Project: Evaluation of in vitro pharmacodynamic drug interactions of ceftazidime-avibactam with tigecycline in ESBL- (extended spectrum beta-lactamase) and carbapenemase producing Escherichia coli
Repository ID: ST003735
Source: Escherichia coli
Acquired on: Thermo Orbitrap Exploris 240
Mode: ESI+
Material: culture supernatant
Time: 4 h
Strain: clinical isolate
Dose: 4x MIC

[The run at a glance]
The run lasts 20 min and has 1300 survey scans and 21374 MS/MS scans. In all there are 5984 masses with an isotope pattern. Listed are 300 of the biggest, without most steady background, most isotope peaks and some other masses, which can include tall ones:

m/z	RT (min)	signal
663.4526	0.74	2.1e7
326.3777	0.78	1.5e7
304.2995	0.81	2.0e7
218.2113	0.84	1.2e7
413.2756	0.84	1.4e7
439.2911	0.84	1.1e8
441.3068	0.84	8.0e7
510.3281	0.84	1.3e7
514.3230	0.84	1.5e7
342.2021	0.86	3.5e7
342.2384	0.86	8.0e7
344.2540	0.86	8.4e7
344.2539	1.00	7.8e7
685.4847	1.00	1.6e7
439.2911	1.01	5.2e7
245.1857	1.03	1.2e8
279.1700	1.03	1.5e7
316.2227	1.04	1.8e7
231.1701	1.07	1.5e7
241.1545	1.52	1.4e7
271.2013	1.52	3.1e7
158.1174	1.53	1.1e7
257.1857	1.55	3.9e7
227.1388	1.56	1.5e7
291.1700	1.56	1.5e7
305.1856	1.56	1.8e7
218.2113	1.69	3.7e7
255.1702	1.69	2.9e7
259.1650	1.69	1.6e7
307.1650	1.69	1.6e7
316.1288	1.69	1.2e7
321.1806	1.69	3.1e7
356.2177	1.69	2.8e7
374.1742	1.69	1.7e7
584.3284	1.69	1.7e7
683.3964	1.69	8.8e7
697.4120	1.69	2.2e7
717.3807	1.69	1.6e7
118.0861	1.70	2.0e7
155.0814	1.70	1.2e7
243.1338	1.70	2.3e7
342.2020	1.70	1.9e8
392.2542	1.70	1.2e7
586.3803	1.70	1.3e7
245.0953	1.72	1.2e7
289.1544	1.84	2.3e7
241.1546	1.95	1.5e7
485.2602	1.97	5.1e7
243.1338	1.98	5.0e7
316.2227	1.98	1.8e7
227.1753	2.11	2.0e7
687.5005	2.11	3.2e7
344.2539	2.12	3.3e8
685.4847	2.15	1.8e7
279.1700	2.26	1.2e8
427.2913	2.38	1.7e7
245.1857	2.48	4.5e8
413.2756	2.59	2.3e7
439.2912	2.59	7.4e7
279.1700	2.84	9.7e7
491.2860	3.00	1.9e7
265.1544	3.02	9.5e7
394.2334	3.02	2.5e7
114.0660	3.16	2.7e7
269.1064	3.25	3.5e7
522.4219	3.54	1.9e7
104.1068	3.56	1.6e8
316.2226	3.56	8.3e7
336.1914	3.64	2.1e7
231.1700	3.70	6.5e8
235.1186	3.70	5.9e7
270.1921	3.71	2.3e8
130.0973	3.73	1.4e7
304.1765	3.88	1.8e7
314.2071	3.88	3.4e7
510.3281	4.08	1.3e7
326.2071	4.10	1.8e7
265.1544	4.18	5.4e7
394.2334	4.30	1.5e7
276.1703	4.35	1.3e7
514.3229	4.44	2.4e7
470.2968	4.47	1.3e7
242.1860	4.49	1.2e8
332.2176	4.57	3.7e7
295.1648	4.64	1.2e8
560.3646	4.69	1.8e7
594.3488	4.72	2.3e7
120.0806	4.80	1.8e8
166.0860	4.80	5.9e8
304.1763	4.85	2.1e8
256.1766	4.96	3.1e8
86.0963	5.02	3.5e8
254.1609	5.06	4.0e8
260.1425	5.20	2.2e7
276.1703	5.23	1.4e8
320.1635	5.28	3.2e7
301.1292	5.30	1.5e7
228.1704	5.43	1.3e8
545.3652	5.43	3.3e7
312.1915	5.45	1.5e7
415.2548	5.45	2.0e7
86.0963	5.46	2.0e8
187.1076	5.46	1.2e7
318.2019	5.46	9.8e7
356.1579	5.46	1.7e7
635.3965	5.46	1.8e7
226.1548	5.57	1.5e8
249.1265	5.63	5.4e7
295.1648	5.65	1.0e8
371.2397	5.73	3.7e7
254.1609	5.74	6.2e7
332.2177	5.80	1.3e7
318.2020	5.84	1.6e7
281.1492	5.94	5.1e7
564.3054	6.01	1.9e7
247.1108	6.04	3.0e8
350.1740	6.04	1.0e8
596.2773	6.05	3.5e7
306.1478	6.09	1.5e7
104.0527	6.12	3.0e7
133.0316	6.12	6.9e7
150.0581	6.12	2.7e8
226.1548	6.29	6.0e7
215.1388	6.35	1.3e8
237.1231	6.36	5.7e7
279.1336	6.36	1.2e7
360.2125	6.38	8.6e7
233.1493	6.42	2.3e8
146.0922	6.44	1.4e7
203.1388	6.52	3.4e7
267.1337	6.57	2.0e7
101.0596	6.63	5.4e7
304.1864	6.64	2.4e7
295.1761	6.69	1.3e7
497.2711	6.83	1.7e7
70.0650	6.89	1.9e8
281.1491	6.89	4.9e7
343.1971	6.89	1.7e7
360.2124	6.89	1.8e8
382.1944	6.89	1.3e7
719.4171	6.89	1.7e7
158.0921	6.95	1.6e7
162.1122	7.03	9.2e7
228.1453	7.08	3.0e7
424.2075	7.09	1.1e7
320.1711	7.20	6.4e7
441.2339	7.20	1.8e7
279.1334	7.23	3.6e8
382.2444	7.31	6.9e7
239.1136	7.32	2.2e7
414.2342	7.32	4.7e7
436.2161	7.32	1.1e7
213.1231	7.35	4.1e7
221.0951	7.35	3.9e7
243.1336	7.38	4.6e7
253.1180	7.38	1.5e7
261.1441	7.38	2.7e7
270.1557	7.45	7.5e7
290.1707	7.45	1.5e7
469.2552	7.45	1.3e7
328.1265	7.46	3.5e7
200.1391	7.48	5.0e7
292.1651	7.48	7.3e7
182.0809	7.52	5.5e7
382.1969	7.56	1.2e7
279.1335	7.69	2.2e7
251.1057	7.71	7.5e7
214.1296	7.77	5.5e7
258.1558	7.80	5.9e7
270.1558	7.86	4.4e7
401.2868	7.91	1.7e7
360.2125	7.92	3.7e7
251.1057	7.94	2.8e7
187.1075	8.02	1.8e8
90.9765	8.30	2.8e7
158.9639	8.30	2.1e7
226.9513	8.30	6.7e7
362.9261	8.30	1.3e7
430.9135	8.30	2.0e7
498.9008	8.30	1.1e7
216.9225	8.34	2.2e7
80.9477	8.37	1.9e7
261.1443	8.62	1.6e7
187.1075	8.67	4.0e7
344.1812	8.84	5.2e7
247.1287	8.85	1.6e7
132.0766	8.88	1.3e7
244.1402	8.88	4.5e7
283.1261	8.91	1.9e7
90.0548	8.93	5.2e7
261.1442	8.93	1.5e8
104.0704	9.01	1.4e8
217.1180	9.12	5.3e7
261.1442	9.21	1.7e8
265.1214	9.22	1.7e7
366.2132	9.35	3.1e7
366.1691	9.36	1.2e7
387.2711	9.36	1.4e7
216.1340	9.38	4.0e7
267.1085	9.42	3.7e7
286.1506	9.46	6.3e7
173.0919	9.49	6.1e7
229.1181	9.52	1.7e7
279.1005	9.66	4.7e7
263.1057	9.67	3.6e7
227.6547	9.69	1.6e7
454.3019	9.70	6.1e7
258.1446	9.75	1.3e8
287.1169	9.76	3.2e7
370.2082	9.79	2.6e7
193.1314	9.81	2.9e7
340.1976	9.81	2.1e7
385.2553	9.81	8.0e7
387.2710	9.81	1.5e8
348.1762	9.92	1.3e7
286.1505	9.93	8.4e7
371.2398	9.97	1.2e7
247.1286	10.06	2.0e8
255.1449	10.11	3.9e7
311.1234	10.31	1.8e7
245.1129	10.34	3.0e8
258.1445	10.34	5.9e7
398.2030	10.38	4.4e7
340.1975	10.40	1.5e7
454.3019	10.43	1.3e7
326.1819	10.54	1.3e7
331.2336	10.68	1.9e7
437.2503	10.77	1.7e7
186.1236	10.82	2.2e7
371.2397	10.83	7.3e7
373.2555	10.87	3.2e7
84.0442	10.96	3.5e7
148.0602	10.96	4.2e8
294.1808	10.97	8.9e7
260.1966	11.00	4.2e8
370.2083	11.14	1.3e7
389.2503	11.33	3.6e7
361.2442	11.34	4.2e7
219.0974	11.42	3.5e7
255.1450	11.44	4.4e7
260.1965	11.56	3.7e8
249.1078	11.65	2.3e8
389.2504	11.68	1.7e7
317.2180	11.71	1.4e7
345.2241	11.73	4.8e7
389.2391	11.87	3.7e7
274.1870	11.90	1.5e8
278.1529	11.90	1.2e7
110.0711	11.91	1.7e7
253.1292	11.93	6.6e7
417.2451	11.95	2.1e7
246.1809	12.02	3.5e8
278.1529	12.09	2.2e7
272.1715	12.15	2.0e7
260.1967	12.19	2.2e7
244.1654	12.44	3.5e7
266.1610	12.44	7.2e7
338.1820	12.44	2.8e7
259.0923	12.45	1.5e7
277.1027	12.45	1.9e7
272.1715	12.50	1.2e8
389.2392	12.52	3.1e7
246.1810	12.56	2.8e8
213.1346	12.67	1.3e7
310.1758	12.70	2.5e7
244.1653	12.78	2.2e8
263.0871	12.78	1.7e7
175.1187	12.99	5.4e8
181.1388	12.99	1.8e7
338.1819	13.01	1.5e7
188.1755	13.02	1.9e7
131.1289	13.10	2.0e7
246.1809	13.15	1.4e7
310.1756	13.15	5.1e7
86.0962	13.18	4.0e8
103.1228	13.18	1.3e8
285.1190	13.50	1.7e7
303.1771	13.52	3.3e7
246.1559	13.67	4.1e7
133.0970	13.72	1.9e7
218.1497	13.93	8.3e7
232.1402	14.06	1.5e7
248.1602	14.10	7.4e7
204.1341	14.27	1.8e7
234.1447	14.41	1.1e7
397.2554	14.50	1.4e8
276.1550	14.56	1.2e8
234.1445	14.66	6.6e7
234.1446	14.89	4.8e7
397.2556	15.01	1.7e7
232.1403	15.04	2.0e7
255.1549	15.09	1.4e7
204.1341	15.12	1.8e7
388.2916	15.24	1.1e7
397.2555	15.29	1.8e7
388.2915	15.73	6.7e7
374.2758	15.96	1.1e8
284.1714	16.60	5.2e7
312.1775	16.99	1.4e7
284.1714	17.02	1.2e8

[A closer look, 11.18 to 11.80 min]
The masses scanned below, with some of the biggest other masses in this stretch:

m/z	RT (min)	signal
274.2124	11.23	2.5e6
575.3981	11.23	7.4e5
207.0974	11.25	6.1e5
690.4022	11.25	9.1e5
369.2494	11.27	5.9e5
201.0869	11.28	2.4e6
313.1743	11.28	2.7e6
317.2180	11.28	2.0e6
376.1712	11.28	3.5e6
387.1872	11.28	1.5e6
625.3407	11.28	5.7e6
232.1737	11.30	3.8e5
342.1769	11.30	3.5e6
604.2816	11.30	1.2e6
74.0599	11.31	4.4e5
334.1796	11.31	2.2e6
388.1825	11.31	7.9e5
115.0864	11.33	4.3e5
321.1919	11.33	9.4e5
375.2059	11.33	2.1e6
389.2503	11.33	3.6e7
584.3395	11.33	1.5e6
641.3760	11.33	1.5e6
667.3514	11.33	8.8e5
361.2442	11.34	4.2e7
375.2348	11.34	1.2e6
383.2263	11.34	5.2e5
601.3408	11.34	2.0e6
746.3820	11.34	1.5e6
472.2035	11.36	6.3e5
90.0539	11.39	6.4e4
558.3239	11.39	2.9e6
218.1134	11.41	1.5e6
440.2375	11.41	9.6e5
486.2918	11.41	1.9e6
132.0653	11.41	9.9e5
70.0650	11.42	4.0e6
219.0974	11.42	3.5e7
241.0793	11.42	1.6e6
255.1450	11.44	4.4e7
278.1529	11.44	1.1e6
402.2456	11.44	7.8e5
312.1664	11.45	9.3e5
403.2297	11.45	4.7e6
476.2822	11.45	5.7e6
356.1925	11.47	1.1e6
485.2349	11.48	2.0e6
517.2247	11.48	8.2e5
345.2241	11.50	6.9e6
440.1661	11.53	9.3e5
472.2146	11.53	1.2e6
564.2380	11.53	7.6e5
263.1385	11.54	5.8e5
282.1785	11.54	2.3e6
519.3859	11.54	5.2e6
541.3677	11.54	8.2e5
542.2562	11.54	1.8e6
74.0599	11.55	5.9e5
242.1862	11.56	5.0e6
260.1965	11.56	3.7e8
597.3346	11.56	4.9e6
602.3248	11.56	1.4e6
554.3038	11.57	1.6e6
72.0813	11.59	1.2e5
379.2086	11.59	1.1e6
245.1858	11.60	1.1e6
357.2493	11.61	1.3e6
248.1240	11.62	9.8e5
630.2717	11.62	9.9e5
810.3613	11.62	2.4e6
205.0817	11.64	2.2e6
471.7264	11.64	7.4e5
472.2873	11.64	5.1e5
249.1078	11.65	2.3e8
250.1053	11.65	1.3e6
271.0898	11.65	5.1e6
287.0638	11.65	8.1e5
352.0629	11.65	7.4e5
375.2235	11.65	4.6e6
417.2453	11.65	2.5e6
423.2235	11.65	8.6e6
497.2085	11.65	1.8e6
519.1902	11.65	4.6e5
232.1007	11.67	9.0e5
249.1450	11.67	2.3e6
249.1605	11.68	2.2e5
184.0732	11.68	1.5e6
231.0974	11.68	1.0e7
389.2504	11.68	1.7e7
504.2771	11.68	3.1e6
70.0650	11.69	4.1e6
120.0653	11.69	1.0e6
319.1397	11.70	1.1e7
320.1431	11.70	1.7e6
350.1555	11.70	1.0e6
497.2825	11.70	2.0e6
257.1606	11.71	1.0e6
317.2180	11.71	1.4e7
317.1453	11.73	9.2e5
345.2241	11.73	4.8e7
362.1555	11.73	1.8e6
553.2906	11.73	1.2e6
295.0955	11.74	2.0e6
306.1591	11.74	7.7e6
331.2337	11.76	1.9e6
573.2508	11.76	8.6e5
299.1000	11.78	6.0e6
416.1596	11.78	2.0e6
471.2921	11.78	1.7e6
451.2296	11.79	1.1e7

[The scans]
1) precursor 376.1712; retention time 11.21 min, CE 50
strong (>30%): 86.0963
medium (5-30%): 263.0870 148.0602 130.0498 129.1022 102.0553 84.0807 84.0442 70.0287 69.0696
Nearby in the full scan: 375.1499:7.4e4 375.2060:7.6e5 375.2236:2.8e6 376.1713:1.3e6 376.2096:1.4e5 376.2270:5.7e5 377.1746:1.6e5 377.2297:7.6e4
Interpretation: Ion C15H26N3O8+, likely [M+H]+ of C15H25N3O8; structure open.
Ranked candidates for C15H25N3O8 [M+H]+: 13% Leu-Asp-Glu, CC(C)CC(N)C(=O)NC(CC(=O)O)C(=O)NC(CCC(=O)O)C(=O)O | 8% Ile-Asp-Glu, CCC(C)C(N)C(=O)NC(CC(=O)O)C(=O)NC(CCC(=O)O)C(=O)O | 79% other
Peak assignments: 69.0696 C5H9+ | 70.0287 C3H4NO+ | 84.0442 C4H6NO+ | 84.0807 C5H10N+ | 86.0963 C5H12N+ | 102.0553 C4H8NO2+ | 129.1022 C6H13N2O+ | 130.0498 C5H8NO3+ | 148.0602 C5H10NO4+ | 263.0870 C9H15N2O7+

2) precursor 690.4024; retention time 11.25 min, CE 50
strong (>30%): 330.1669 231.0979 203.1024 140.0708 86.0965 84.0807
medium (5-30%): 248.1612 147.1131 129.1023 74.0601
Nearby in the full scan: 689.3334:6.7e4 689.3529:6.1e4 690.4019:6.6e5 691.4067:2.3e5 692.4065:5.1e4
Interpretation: Ion C30H56N7O11+, likely [M+H]+ of C30H55N7O11; structure open. Likely class: Carboxylic acids and derivatives.
Peak assignments: 74.0601 C3H8NO+ | 84.0807 C5H10N+ | 86.0965 C5H12N+ | 129.1023 C6H13N2O+ | 140.0708 C7H10NO2+ | 147.1131 C6H15N2O2+ | 203.1024 C8H15N2O4+ | 330.1669 C15H20N7O2+

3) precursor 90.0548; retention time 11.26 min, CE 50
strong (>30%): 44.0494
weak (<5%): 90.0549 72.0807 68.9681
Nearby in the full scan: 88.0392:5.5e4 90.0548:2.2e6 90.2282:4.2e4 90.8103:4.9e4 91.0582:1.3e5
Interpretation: Ion C3H8NO2+, likely [M+H]+ of C3H7NO2; structure open.
Ranked candidates for C3H7NO2 [M+H]+: 17% Alanine, CC(N)C(=O)O | 4% beta-Alanine, NCCC(=O)O | 4% Sarcosine, CNCC(=O)O | 75% other
Peak assignments: 44.0494 C2H6N+ | 90.0549 precursor

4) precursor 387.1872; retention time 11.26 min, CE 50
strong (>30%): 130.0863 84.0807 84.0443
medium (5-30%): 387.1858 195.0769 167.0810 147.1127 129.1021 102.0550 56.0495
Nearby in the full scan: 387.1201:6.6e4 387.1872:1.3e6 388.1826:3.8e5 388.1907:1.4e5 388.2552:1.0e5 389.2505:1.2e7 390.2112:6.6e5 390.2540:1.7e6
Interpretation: Ion C16H27N4O7+, likely [M+H-H2O]+ of C16H28N4O8; structure open.
Ranked candidates: 7% NCCCCC(NC(=O)C1CCC(=O)N1)C(=O)NC(CCC(=O)O)C(=O)O as [M+H]+ (in silico) | 4% PyroGlu-Glu-Lys, NCCCCC(NC(=O)C(CCC(=O)O)NC(=O)C1CCC(=O)N1)C(=O)O as [M+H]+ | 3% Glu-Lys-Glu, NCCCCC(NC(=O)C(N)CCC(=O)O)C(=O)NC(CCC(=O)O)C(=O)O as [M+H-H2O]+ | 86% other
Peak assignments: 56.0495 C3H6N+ | 84.0443 C4H6NO+ | 84.0807 C5H10N+ | 102.0550 C4H8NO2+ | 129.1021 C6H13N2O+ | 130.0863 C6H12NO2+ | 147.1127 C6H15N2O2+ | 167.0810 C8H11N2O2+ | 195.0769 C9H11N2O3+ | 387.1858 precursor

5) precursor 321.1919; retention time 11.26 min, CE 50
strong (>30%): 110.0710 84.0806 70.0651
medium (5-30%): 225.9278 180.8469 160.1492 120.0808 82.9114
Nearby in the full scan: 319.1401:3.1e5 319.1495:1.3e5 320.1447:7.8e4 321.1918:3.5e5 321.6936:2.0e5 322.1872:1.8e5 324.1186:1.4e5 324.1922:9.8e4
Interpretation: Formula candidates: C16H25N4O3+ 0.75. If right, neutral C16H24N4O3, [M+H]+. Assuming C16H25N4O3+: assigned product ions: 120.0808 C8H10N+, 110.0710 C5H8N3+, 84.0806 C5H10N+, 70.0651 C4H8N+. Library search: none.

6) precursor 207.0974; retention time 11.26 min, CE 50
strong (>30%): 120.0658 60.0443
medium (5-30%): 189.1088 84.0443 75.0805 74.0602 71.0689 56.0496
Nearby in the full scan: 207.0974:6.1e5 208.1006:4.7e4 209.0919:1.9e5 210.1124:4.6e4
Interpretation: Tentatively Serinylthreonine, CC(O)C(NC(=O)C(N)CO)C(=O)O or a related isomer (C7H14N2O5, [M+H]+). Likely class: Carboxylic acids and derivatives.
Peak assignments: 56.0496 C3H6N+ | 60.0443 C2H6NO+ | 74.0602 C3H8NO+ | 75.0805 C4H11O+ | 84.0443 C4H6NO+ | 120.0658 C4H10NO3+

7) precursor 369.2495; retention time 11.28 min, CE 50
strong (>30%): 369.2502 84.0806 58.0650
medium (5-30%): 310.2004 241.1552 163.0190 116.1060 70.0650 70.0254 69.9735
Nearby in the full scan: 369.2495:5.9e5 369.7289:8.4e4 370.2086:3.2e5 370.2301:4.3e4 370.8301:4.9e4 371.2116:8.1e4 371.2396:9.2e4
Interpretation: Ion formula probably C18H33N4O4+.
Peak assignments: 58.0650 C3H8N+ | 70.0650 C4H8N+ | 84.0806 C5H10N+ | 116.1060 C6H14NO+ | 241.1552 C12H21N2O3+ | 310.2004 C17H28NO4+ | 369.2502 precursor

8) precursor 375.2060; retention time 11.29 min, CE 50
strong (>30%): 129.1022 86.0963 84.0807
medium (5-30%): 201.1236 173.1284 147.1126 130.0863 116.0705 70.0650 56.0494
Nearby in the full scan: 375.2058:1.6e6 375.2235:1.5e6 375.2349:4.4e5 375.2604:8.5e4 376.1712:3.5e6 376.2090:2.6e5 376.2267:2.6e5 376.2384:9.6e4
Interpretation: Ion C16H31N4O4S+, likely [M+H]+ of C16H30N4O4S; structure open. This scan alone may not settle the call. The spectrum may be mixed.
Ranked candidates for C16H30N4O4S [M+H]+: 39% Met-Lys-Pro, CSCCC(N)C(=O)NC(CCCCN)C(=O)N1CCCC1C(=O)O | 61% other
Peak assignments: 56.0494 C3H6N+ | 70.0650 C4H8N+ | 84.0807 C5H10N+ | 86.0963 C5H12N+ | 116.0705 C5H10NO2+ | 129.1022 C6H13N2O+ | 130.0863 C6H12NO2+ | 147.1126 C6H15N2O2+ | 173.1284 C8H17N2O2+ | 201.1236 C9H17N2O3+

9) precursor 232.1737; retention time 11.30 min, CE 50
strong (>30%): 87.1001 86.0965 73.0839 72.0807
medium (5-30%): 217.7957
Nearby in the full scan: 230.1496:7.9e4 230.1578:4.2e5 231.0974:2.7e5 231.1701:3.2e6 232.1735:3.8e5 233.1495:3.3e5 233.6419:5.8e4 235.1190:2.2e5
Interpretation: Tentatively ValylIsoleucine, CCC(C)C(NC(=O)C(N)C(C)C)C(=O)O or a related isomer (C11H22N2O3, [M+H]+). The selected precursor is its M+1 isotope peak.

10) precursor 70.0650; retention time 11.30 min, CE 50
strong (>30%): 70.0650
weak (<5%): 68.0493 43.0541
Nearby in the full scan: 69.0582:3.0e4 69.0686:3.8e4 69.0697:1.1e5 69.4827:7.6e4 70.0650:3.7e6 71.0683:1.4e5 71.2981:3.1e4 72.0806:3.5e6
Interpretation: Composition C4H8N+; not identified further. Possibly formed in the source.
Peak assignments: 43.0541 C3H7+ | 70.0650 precursor

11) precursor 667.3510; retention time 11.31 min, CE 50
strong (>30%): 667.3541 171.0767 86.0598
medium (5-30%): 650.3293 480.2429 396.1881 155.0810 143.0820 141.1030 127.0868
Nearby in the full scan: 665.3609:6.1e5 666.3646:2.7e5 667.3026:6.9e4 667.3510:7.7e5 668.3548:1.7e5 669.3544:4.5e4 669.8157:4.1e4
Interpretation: By mass alone: 171.0767 C7H11N2O3+, 155.0810 C7H11N2O2+, 127.0868 C6H11N2O+, 86.0598 C4H8NO+. Formula: undetermined. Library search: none.

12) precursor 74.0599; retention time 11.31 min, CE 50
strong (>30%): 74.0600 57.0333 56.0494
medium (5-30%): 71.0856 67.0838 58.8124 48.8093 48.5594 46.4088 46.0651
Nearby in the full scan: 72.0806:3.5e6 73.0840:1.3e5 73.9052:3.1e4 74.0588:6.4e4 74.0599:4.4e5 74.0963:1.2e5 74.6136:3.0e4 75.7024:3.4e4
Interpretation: Ion C3H8NO+, likely [M+H]+ of C3H7NO; structure open.
Ranked candidates for C3H7NO [M+H]+: 39% Aminoacetone, CC(=O)CN | 9% Propanamide, CCC(N)=O | 3% 2-aminoprop-2-en-1-ol, C=C(N)CO | 49% other
Peak assignments: 46.0651 C2H8N+ | 56.0494 C3H6N+ | 57.0333 C3H5O+ | 74.0600 precursor

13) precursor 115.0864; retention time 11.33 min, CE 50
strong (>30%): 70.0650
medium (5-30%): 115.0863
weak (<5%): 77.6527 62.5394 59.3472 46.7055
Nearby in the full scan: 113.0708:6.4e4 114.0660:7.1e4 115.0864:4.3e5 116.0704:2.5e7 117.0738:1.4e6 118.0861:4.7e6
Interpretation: Ion C5H11N2O+, likely [M+H]+ of C5H10N2O; structure open. This scan alone may not settle the call.
Ranked candidates for C5H10N2O [M+H]+: 29% prolinamide, NC(=O)C1CCCN1 | 3% 3-aminopiperidin-2-one, NC1CCCNC1=O | 68% other
Peak assignments: 70.0650 C4H8N+ | 115.0863 precursor

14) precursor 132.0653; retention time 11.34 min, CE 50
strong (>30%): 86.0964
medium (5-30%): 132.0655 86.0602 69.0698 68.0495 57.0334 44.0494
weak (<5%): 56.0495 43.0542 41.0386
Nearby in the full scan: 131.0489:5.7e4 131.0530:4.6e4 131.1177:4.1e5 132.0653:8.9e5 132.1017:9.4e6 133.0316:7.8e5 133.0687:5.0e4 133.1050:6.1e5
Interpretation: Composition C5H10NO3+; not identified further. Some main peaks are unassigned, so the spectrum may be mixed. The spectrum may be mixed.

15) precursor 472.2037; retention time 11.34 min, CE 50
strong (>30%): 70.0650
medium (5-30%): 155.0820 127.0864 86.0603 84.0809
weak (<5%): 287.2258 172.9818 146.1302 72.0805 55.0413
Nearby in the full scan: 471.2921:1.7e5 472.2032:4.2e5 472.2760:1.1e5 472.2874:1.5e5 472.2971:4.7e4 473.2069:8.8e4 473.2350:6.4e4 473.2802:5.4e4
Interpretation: Ion C19H30N5O9+, likely [M+H]+ of C19H29N5O9; structure open.
Peak assignments: 70.0650 C4H8N+ | 72.0805 C4H10N+ | 84.0809 C5H10N+ | 86.0603 C4H8NO+ | 127.0864 C6H11N2O+ | 155.0820 C7H11N2O2+

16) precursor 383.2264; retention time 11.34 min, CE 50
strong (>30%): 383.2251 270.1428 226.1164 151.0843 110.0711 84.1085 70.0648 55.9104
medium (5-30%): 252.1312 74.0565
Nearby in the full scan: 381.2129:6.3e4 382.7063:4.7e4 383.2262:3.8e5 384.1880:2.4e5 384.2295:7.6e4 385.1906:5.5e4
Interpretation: Ion C16H32N4NaO5+, likely [M+Na]+ of C16H32N4O5; structure open.
Ranked candidates for C16H32N4O5 [M+Na]+: 6% Thr-Lys-Ile, CCC(C)C(NC(=O)C(CCCCN)NC(=O)C(N)C(C)O)C(=O)O | 4% Thr-Lys-Leu, CC(C)CC(NC(=O)C(CCCCN)NC(=O)C(N)C(C)O)C(=O)O | 90% other
Peak assignments: 70.0648 C4H8N+ | 110.0711 C5H8N3+ | 151.0843 C6H12N2NaO+ | 226.1164 C8H17N3NaO3+ | 252.1312 C10H19N3NaO3+ | 270.1428 C10H21N3NaO4+ | 383.2251 precursor

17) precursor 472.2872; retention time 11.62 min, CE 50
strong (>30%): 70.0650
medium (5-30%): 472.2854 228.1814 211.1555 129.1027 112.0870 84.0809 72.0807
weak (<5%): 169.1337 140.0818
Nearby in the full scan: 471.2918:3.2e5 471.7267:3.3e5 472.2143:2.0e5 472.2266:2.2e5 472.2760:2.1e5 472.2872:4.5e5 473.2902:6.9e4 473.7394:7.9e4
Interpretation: Composition C20H38N7O6+; not identified further.
Peak assignments: 70.0650 C4H8N+ | 72.0807 C4H10N+ | 84.0809 C5H10N+ | 112.0870 C5H10N3+ | 129.1027 C6H13N2O+ | 140.0818 C6H10N3O+ | 169.1337 C9H17N2O+ | 211.1555 C10H19N4O+ | 228.1814 C10H22N5O+ | 472.2854 precursor

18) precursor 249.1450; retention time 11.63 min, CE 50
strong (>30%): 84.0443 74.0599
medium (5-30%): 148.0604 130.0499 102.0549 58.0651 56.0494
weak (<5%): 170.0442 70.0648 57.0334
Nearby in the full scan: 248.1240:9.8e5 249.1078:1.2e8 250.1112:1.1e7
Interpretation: Ion formula probably C10H21N2O5+. The spectrum may be mixed.
Peak assignments: 56.0494 C3H6N+ | 58.0651 C3H8N+ | 74.0599 C3H8NO+ | 84.0443 C4H6NO+ | 102.0549 C4H8NO2+ | 130.0499 C5H8NO3+ | 148.0604 C5H10NO4+

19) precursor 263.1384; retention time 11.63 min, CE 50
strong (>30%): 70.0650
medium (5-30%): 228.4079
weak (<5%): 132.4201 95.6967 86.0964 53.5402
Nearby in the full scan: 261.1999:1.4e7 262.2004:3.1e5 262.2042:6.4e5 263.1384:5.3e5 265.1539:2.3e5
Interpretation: Ion C14H19N2O3+, likely [M+H]+ of C14H18N2O3; structure open.
Ranked candidates for C14H18N2O3 [M+H]+: 30% Prolylyphenylalanine, O=C(O)C(Cc1ccccc1)NC(=O)C1CCCN1 | 70% other
Peak assignments: 70.0650 C4H8N+ | 86.0964 C5H12N+

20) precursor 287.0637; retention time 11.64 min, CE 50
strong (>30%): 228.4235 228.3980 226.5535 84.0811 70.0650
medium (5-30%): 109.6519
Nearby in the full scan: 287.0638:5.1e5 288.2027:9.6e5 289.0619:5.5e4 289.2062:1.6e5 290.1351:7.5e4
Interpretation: Composition C9H16KN2O6+; not identified further. Another ion of the same compound would help confirm this. Some main peaks are unassigned, so the spectrum may be mixed.

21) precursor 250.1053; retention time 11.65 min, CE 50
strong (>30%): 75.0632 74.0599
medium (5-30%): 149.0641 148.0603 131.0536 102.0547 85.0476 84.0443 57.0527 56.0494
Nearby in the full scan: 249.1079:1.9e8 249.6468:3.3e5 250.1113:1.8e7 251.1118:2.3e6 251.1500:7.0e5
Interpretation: By mass alone: 148.0603 C5H10NO4+, 102.0547 C4H8NO2+, 84.0443 C4H6NO+, 74.0599 C3H8NO+, 56.0494 C3H6N+. Commonly read as 84.0443 (glutamate or glutamine fragment), though other structures fit. Formula: undetermined. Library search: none. The spectrum may be mixed.

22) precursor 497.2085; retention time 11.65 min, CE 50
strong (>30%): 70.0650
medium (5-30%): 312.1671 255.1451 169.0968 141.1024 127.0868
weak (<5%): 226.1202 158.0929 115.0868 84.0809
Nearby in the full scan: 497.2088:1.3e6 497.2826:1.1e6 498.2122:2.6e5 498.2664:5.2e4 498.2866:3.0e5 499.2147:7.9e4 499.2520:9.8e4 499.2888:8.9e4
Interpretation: Ion C18H33N4O12+, likely [2M+H]+ of C9H16N2O6; structure open. Another ion of the same compound would help confirm this.
Peak assignments: 70.0650 C4H8N+ | 127.0868 C6H11N2O+ | 141.1024 C7H13N2O+ | 169.0968 C8H13N2O2+ | 255.1451 C11H19N4O3+

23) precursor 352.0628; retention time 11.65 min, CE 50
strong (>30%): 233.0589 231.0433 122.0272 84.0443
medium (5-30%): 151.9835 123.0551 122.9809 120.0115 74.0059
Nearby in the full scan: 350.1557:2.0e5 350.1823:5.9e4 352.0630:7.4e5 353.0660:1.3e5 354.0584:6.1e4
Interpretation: Ion C11H18N3O6S2+, likely [M+H]+ of C11H17N3O6S2; structure open.
Ranked candidates: 14% NC(CSSCC(NC(=O)C1CCC(=O)N1)C(=O)O)C(=O)O as [M+H]+ (in silico) | 4% NC(CSSCC(NC(=O)C(N)CCC(=O)O)C(=O)O)C(=O)O as [M+H-H2O]+ (in silico) | 82% other
Peak assignments: 74.0059 C2H4NS+ | 84.0443 C4H6NO+ | 120.0115 C3H6NO2S+ | 122.0272 C3H8NO2S+ | 123.0551 C6H7N2O+ | 151.9835 C3H6NO2S2+ | 231.0433 C8H11N2O4S+ | 233.0589 C8H13N2O4S+

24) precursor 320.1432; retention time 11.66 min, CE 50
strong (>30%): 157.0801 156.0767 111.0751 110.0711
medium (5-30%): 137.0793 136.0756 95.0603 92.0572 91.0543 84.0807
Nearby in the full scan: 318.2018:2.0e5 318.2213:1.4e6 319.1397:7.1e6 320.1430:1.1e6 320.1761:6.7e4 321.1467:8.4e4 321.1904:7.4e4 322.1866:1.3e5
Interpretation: Likely YH dipeptide, NC(Cc1ccc(O)cc1)C(=O)NC(Cc1cnc[nH]1)C(=O)O or a close isomer (C15H18N4O4, [M+H]+). The selected precursor is its M+1 isotope peak.

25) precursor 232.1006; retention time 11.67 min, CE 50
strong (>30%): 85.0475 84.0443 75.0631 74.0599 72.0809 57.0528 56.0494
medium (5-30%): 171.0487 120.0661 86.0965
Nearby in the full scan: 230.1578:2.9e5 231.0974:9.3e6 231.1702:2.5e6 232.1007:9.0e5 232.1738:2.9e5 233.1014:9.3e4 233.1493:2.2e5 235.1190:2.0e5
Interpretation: Composition C9H15N2O5+; not identified further. The selected precursor is its M+1 isotope peak.

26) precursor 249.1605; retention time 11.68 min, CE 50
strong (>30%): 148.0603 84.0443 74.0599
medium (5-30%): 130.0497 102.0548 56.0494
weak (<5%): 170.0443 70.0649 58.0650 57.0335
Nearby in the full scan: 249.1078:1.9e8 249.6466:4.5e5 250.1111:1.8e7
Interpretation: By mass alone: 102.0548 C4H8NO2+, 84.0443 C4H6NO+, 74.0599 C3H8NO+, 56.0494 C3H6N+. Commonly read as 84.0443 (glutamate or glutamine fragment), though other structures fit. Formula: undetermined. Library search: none. The spectrum may be mixed.

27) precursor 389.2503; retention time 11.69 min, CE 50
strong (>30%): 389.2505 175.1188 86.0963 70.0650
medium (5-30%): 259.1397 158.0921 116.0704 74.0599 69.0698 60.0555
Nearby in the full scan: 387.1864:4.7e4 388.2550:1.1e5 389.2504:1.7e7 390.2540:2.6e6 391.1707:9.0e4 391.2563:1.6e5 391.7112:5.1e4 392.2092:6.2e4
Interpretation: Tentatively Ile-Thr-Arg, CCC(C)C(N)C(=O)NC(C(=O)NC(CCCN=C(N)N)C(=O)O)C(C)O or a related isomer (C16H32N6O5, [M+H]+).
Ranked candidates for C16H32N6O5 [M+H]+: 33% Ile-Thr-Arg, CCC(C)C(N)C(=O)NC(C(=O)NC(CCCN=C(N)N)C(=O)O)C(C)O | 3% leucylthreonylarginine, CC(C)CC(N)C(=O)NC(C(=O)NC(CCCN=C(N)N)C(=O)O)C(C)O | 64% other
Peak assignments: 69.0698 C5H9+ | 70.0650 C4H8N+ | 74.0599 C3H8NO+ | 86.0963 C5H12N+ | 116.0704 C5H10NO2+ | 158.0921 C6H12N3O2+ | 175.1188 C6H15N4O2+ | 259.1397 C10H19N4O4+ | 389.2505 precursor

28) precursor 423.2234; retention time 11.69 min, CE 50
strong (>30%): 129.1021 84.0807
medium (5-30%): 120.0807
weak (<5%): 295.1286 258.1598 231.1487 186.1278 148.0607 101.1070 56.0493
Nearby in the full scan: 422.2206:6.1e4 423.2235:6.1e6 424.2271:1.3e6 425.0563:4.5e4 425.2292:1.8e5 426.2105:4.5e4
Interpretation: Tentatively Lys-Phe-Glu, NCCCCC(N)C(=O)NC(Cc1ccccc1)C(=O)NC(CCC(=O)O)C(=O)O or a related isomer (C20H30N4O6, [M+H]+).
Peak assignments: 84.0807 C5H10N+ | 120.0807 C8H10N+ | 129.1021 C6H13N2O+

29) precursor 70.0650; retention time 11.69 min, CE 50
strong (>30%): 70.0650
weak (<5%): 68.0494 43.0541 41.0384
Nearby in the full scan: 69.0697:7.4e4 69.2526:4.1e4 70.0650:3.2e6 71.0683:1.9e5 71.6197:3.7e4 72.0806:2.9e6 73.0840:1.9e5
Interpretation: Composition C4H8N+; not identified further.
Peak assignments: 41.0384 C3H5+ | 43.0541 C3H7+ | 70.0650 precursor

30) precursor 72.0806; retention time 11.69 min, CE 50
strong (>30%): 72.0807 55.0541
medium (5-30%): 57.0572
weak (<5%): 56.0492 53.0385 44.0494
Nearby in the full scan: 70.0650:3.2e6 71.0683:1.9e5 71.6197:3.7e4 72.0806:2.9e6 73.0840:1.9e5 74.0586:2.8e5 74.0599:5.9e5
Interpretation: Composition C4H10N+; not identified further.
Peak assignments: 55.0541 C4H7+ | 72.0807 precursor

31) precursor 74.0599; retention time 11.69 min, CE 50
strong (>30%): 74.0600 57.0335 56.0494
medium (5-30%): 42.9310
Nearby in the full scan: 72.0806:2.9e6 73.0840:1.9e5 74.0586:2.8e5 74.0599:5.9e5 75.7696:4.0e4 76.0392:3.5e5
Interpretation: Composition C3H8NO+; not identified further.
Ranked candidates for C3H7NO [M+H]+: 4% Propanamide, CCC(N)=O | 4% N-Methylacetamide, CNC(C)=O | 4% 2-aminoprop-2-en-1-ol, C=C(N)CO | 4% Aminoacetone, CC(=O)CN | 4% 3-aminoprop-2-en-1-ol, NC=CCO | 80% other
Peak assignments: 56.0494 C3H6N+ | 57.0335 C3H5O+ | 74.0600 precursor

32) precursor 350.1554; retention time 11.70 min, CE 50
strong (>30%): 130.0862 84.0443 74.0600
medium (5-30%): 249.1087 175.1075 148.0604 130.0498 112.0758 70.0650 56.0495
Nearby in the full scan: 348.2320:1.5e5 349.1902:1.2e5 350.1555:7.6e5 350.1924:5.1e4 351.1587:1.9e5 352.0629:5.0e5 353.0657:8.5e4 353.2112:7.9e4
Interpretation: Tentatively Thr-Thr-Glu, CC(O)C(N)C(=O)NC(C(=O)NC(CCC(=O)O)C(=O)O)C(C)O or a related isomer (C13H23N3O8, [M+H]+). Likely class: Polypeptides.
Peak assignments: 56.0495 C3H6N+ | 70.0650 C4H8N+ | 74.0600 C3H8NO+ | 84.0443 C4H6NO+ | 112.0758 C6H10NO+ | 130.0498 C5H8NO3+ | 130.0862 C6H12NO2+ | 148.0604 C5H10NO4+ | 175.1075 C7H15N2O3+ | 249.1087 C9H17N2O6+

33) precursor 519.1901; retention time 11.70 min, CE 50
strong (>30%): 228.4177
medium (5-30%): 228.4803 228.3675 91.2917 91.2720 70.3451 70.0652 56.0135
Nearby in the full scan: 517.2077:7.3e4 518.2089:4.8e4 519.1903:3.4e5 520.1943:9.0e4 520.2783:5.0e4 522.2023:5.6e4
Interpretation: Comes out with scan 22, and the two masses fit one molecule, C9H16N2O6, as [2M+H]+ there and [2M+Na]+ here. The ion is then C18H32N4NaO12+.

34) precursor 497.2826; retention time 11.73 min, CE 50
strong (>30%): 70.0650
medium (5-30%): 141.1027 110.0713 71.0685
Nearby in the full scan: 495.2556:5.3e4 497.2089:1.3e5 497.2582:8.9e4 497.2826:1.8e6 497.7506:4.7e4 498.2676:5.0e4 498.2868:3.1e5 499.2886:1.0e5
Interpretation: Tentatively Enterostatin, CC(N)C(=O)N1CCCC1C(=O)NCC(=O)N1CCCC1C(=O)NC(CCCNC(=N)N)C(=O)O or a related isomer (C21H36N8O6, [M+H]+). This scan alone may not settle the call.
Peak assignments: 70.0650 C4H8N+ | 110.0713 C5H8N3+ | 141.1027 C7H13N2O+

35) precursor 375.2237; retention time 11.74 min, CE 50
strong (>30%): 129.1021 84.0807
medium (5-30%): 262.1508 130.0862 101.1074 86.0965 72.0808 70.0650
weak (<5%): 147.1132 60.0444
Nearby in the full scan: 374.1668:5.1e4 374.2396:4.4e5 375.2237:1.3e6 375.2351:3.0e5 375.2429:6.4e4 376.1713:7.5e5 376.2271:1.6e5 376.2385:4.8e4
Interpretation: Ion C16H31N4O6+, likely [M+H]+ of C16H30N4O6; structure open.
Ranked candidates for C16H30N4O6 [M+H]+: 24% isoleucylaspartyllysine, CCC(C)C(N)C(=O)NC(CC(=O)O)C(=O)NC(CCCCN)C(=O)O | 7% leucylaspartyllysine, CC(C)CC(N)C(=O)NC(CC(=O)O)C(=O)NC(CCCCN)C(=O)O | 69% other
Peak assignments: 70.0650 C4H8N+ | 72.0808 C4H10N+ | 84.0807 C5H10N+ | 86.0965 C5H12N+ | 101.1074 C5H13N2+ | 129.1021 C6H13N2O+ | 130.0862 C6H12NO2+ | 147.1132 C6H15N2O2+

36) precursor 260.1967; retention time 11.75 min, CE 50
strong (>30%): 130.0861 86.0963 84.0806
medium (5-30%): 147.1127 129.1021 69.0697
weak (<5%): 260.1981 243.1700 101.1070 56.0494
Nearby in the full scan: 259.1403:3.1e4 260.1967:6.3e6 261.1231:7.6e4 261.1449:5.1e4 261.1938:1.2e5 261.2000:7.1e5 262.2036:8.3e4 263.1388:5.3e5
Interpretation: Tentatively H-Lys-Leu-OH, CC(C)CC(NC(=O)C(N)CCCCN)C(=O)O or a related isomer (C12H25N3O3, [M+H]+).
Peak assignments: 69.0697 C5H9+ | 84.0806 C5H10N+ | 86.0963 C5H12N+ | 129.1021 C6H13N2O+ | 130.0861 C6H12NO2+ | 147.1127 C6H15N2O2+ | 260.1981 precursor

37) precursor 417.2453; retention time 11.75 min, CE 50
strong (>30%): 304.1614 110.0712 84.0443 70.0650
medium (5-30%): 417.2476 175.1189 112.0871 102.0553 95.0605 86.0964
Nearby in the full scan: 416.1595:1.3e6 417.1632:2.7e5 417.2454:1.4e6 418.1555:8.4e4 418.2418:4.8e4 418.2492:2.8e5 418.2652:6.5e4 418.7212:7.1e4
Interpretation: Tentatively Glu-Arg-Leu, CC(C)CC(NC(=O)C(CCCN=C(N)N)NC(=O)C(N)CCC(=O)O)C(=O)O or a related isomer (C17H32N6O6, [M+H]+).
Peak assignments: 70.0650 C4H8N+ | 84.0443 C4H6NO+ | 86.0964 C5H12N+ | 95.0605 C5H7N2+ | 102.0553 C4H8NO2+ | 110.0712 C5H8N3+ | 112.0871 C5H10N3+ | 175.1189 C6H15N4O2+ | 304.1614 C11H22N5O5+ | 417.2476 precursor

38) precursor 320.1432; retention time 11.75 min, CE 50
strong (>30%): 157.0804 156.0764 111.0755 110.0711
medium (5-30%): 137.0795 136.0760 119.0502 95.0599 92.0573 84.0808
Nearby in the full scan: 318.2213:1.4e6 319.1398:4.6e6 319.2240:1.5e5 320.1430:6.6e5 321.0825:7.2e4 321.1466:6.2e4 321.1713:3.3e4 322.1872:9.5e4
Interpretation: Likely YH dipeptide, NC(Cc1ccc(O)cc1)C(=O)NC(Cc1cnc[nH]1)C(=O)O or a close isomer (C15H18N4O4, [M+H]+). The selected precursor is its M+1 isotope peak.

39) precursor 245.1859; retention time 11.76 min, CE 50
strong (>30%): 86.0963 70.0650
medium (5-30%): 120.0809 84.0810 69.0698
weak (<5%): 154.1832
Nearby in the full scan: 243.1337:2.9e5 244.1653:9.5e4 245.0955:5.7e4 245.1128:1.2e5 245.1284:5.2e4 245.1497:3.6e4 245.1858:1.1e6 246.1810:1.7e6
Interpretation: Tentatively H-Leu-Ile-OH, CCC(C)C(NC(=O)C(N)CC(C)C)C(=O)O or a related isomer (C12H24N2O3, [M+H]+).
Peak assignments: 69.0698 C5H9+ | 70.0650 C4H8N+ | 84.0810 C5H10N+ | 86.0963 C5H12N+ | 120.0809 C8H10N+

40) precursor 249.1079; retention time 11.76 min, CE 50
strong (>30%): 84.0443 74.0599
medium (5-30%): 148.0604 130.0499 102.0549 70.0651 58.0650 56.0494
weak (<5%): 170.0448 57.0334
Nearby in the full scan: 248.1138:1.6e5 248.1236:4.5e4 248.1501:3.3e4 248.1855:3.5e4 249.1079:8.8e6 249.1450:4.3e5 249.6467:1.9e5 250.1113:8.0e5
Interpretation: Appears at about the same time as scan 20, and together they fit one molecule, C9H16N2O6, as [M+K]+ there and [M+H]+ here. Likely Thr-Glu, CC(O)C(N)C(=O)NC(CCC(=O)O)C(=O)O or a close isomer (C9H16N2O6, [M+H]+).
Peak assignments: 56.0494 C3H6N+ | 57.0334 C3H5O+ | 58.0650 C3H8N+ | 70.0651 C4H8N+ | 74.0599 C3H8NO+ | 84.0443 C4H6NO+ | 102.0549 C4H8NO2+ | 130.0499 C5H8NO3+ | 148.0604 C5H10NO4+ | 170.0448 C7H8NO4+

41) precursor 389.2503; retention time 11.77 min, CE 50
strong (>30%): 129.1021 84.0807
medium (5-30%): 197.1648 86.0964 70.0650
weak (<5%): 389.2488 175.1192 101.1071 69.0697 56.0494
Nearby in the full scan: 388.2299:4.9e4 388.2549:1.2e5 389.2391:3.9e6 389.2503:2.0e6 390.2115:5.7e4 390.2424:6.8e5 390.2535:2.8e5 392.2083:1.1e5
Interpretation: Tentatively Ile-Thr-Arg, CCC(C)C(N)C(=O)NC(C(=O)NC(CCCN=C(N)N)C(=O)O)C(C)O or a related isomer (C16H32N6O5, [M+H]+). This scan alone may not settle the call. The spectrum may be mixed.
Ranked candidates for C16H32N6O5 [M+H]+: 30% Ile-Thr-Arg, CCC(C)C(N)C(=O)NC(C(=O)NC(CCCN=C(N)N)C(=O)O)C(C)O | 3% leucylthreonylarginine, CC(C)CC(N)C(=O)NC(C(=O)NC(CCCN=C(N)N)C(=O)O)C(C)O | 67% other
Peak assignments: 70.0650 C4H8N+ | 84.0807 C5H10N+ | 86.0964 C5H12N+ | 129.1021 C6H13N2O+ | 175.1192 C6H15N4O2+ | 197.1648 C11H21N2O+ | 389.2488 precursor

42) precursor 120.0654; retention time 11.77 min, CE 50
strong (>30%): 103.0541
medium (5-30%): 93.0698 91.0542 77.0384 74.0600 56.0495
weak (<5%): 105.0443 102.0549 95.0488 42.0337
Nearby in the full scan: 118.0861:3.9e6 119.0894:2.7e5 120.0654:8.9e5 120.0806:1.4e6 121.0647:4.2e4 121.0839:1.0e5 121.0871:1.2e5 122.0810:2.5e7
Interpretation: Ion C4H10NO3+, likely [M+H]+ of C4H9NO3; structure open. The spectrum may be mixed.

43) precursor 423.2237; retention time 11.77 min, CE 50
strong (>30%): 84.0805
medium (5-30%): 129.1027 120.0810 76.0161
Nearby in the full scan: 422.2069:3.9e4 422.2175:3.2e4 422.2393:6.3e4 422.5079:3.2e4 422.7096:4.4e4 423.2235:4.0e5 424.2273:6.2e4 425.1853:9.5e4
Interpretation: Tentatively Lys-Phe-Glu, NCCCCC(N)C(=O)NC(Cc1ccccc1)C(=O)NC(CCC(=O)O)C(=O)O or a related isomer (C20H30N4O6, [M+H]+).
Peak assignments: 84.0805 C5H10N+ | 120.0810 C8H10N+ | 129.1027 C6H13N2O+

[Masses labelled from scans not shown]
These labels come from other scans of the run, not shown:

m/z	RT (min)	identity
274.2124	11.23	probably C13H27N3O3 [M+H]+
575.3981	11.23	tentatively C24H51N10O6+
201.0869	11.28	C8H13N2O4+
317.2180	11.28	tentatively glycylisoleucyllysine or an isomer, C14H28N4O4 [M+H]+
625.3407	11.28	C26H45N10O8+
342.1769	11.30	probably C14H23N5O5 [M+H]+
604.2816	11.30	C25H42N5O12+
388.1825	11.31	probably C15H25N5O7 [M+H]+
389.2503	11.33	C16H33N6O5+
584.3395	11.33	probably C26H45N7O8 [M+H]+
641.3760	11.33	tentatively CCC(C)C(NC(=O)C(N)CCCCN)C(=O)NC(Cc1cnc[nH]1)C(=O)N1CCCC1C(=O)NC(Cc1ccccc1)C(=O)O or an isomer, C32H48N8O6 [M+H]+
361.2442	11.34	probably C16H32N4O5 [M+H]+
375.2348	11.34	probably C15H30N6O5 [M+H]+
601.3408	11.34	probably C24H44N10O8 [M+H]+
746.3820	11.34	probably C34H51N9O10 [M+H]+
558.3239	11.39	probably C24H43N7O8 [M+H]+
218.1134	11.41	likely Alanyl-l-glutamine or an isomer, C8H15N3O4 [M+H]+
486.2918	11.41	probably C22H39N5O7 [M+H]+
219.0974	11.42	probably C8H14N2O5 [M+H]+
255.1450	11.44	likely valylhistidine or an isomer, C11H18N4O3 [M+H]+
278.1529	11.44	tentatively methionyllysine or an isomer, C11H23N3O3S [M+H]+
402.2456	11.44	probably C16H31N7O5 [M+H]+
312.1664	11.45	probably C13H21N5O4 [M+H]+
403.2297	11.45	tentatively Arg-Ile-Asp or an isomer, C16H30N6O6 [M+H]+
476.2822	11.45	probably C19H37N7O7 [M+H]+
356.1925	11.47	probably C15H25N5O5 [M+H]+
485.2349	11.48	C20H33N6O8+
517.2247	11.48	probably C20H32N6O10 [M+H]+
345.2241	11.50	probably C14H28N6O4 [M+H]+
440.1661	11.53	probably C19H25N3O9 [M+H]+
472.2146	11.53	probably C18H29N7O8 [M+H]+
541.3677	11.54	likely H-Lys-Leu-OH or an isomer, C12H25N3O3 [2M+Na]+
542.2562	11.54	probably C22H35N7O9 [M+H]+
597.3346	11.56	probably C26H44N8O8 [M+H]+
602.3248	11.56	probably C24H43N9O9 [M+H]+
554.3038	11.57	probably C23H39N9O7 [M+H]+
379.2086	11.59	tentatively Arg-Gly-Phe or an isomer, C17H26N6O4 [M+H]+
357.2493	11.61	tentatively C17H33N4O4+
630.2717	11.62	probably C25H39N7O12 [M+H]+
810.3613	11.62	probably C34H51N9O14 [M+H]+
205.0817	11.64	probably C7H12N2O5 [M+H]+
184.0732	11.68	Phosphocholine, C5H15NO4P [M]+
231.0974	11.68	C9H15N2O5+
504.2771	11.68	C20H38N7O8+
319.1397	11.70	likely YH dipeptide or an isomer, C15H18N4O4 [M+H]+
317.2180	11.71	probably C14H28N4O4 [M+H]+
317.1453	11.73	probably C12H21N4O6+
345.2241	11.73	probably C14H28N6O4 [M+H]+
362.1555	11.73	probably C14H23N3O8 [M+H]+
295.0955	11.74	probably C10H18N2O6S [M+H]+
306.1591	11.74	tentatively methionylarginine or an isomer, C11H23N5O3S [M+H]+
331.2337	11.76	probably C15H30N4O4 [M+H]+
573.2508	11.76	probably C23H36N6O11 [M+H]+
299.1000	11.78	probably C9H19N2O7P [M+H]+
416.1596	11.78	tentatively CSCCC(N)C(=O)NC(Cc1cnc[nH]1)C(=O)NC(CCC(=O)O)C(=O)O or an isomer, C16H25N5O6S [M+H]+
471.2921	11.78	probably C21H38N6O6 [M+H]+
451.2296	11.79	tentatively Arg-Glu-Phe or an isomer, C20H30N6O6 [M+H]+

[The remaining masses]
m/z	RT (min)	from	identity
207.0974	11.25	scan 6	tentatively Serinylthreonine or an isomer, C7H14N2O5 [M+H]+
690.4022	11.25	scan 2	probably C30H55N7O11 [M+H]+
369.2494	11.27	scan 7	tentatively C18H33N4O4+
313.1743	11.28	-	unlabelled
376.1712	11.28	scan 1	probably C15H25N3O8 [M+H]+
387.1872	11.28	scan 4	probably C16H28N4O8 [M+H-H2O]+
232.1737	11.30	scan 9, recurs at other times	perhaps an isotope peak of C11H23N2O3+ (perhaps background, or a peak's tail)
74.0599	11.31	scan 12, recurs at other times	probably C3H7NO [M+H]+ (perhaps background, or a peak's tail)
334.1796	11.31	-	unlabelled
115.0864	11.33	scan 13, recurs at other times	probably C5H10N2O [M+H]+ (perhaps background, or a peak's tail)
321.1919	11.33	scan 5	unlabelled
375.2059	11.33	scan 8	probably C16H30N4O4S [M+H]+ (the spectrum may be mixed)
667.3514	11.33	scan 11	unlabelled
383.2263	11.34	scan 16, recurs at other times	probably C16H32N4O5 [M+Na]+ (perhaps background, or a peak's tail)
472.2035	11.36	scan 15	probably C19H29N5O9 [M+H]+
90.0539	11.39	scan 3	probably C3H7NO2 [M+H]+
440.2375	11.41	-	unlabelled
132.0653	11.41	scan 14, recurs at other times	probably C5H10NO3+ (the spectrum may be mixed) (perhaps background, or a peak's tail)
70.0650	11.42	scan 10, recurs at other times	C4H8N+ (perhaps background, or a peak's tail)
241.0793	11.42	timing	probably [M+Na]+ of the molecule that gives 219.0974 (C8H14N2O5)
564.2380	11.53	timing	probably [M+Na]+ of the molecule that gives 542.2562 (C22H35N7O9)
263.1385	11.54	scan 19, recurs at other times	probably C14H18N2O3 [M+H]+ (perhaps background, or a peak's tail)
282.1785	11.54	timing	probably [M+Na]+ of the molecule that gives 541.3677 (likely H-Lys-Leu-OH or an isomer)
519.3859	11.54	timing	probably [2M+H]+ of the molecule that gives 541.3677 (likely H-Lys-Leu-OH or an isomer)
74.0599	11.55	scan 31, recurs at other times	C3H8NO+ (perhaps background, or a peak's tail)
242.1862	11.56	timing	probably [M+H-H2O]+ of the molecule that gives 541.3677 (likely H-Lys-Leu-OH or an isomer)
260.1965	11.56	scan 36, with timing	probably [M+H]+ of the molecule that gives 541.3677 (likely H-Lys-Leu-OH or an isomer)
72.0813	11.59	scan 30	C4H10N+
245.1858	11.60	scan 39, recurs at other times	tentatively H-Leu-Ile-OH or an isomer, C12H24N2O3 [M+H]+ (perhaps background, or a peak's tail)
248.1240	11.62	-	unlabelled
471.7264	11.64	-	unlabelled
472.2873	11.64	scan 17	C20H38N7O6+
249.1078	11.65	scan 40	likely Thr-Glu or an isomer, C9H16N2O6 [M+H]+
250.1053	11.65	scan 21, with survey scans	probably an isotope peak of 249.1078
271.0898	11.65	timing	probably [M+Na]+ of the molecule that gives 249.1078 (likely Thr-Glu or an isomer)
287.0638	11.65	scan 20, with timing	probably [M+K]+ of the molecule that gives 249.1078 (likely Thr-Glu or an isomer)
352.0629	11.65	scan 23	probably C11H17N3O6S2 [M+H]+
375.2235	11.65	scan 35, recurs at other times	probably C16H30N4O6 [M+H]+ (perhaps background, or a peak's tail)
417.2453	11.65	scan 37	tentatively Glu-Arg-Leu or an isomer, C17H32N6O6 [M+H]+
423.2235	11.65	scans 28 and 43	tentatively Lys-Phe-Glu or an isomer, C20H30N4O6 [M+H]+
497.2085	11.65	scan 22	probably C9H16N2O6 [2M+H]+
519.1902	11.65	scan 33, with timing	probably [2M+Na]+ of the molecule that gives 497.2085 (C9H16N2O6)
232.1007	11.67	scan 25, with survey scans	probably an isotope peak of 231.0974
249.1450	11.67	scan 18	tentatively C10H21N2O5+ (the spectrum may be mixed)
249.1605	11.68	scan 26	unlabelled
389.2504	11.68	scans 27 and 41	tentatively Ile-Thr-Arg or an isomer, C16H32N6O5 [M+H]+
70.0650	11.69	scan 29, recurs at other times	C4H8N+ (perhaps background, or a peak's tail)
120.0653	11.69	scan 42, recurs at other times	probably C4H9NO3 [M+H]+ (the spectrum may be mixed) (perhaps background, or a peak's tail)
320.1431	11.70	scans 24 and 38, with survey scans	probably an isotope peak of 319.1397
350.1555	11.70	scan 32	tentatively Thr-Thr-Glu or an isomer, C13H23N3O8 [M+H]+
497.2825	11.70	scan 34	tentatively Enterostatin or an isomer, C21H36N8O6 [M+H]+
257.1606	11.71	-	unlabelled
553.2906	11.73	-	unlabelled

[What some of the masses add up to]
- At 11.42 min, 2 masses probably come from one molecule, C8H14N2O5: 219.0974 [M+H]+ and 241.0793 [M+Na]+.
- At 11.54 min, 5 masses probably come from one molecule, likely H-Lys-Leu-OH or an isomer (C12H25N3O3): 541.3677 [2M+Na]+, 260.1965 [M+H]+, 282.1785 [M+Na]+, 242.1862 [M+H-H2O]+ and 519.3859 [2M+H]+.
- At 11.54 min, 2 masses probably come from one molecule, C22H35N7O9: 542.2562 [M+H]+ and 564.2380 [M+Na]+.
- At 11.65 min, 3 masses probably come from one molecule, likely Thr-Glu or an isomer (C9H16N2O6): 249.1078 [M+H]+, 271.0898 [M+Na]+ and 287.0638 [M+K]+.
- At 11.65 min, 2 masses probably come from one molecule, C9H16N2O6: 497.2085 [2M+H]+ and 519.1902 [2M+Na]+.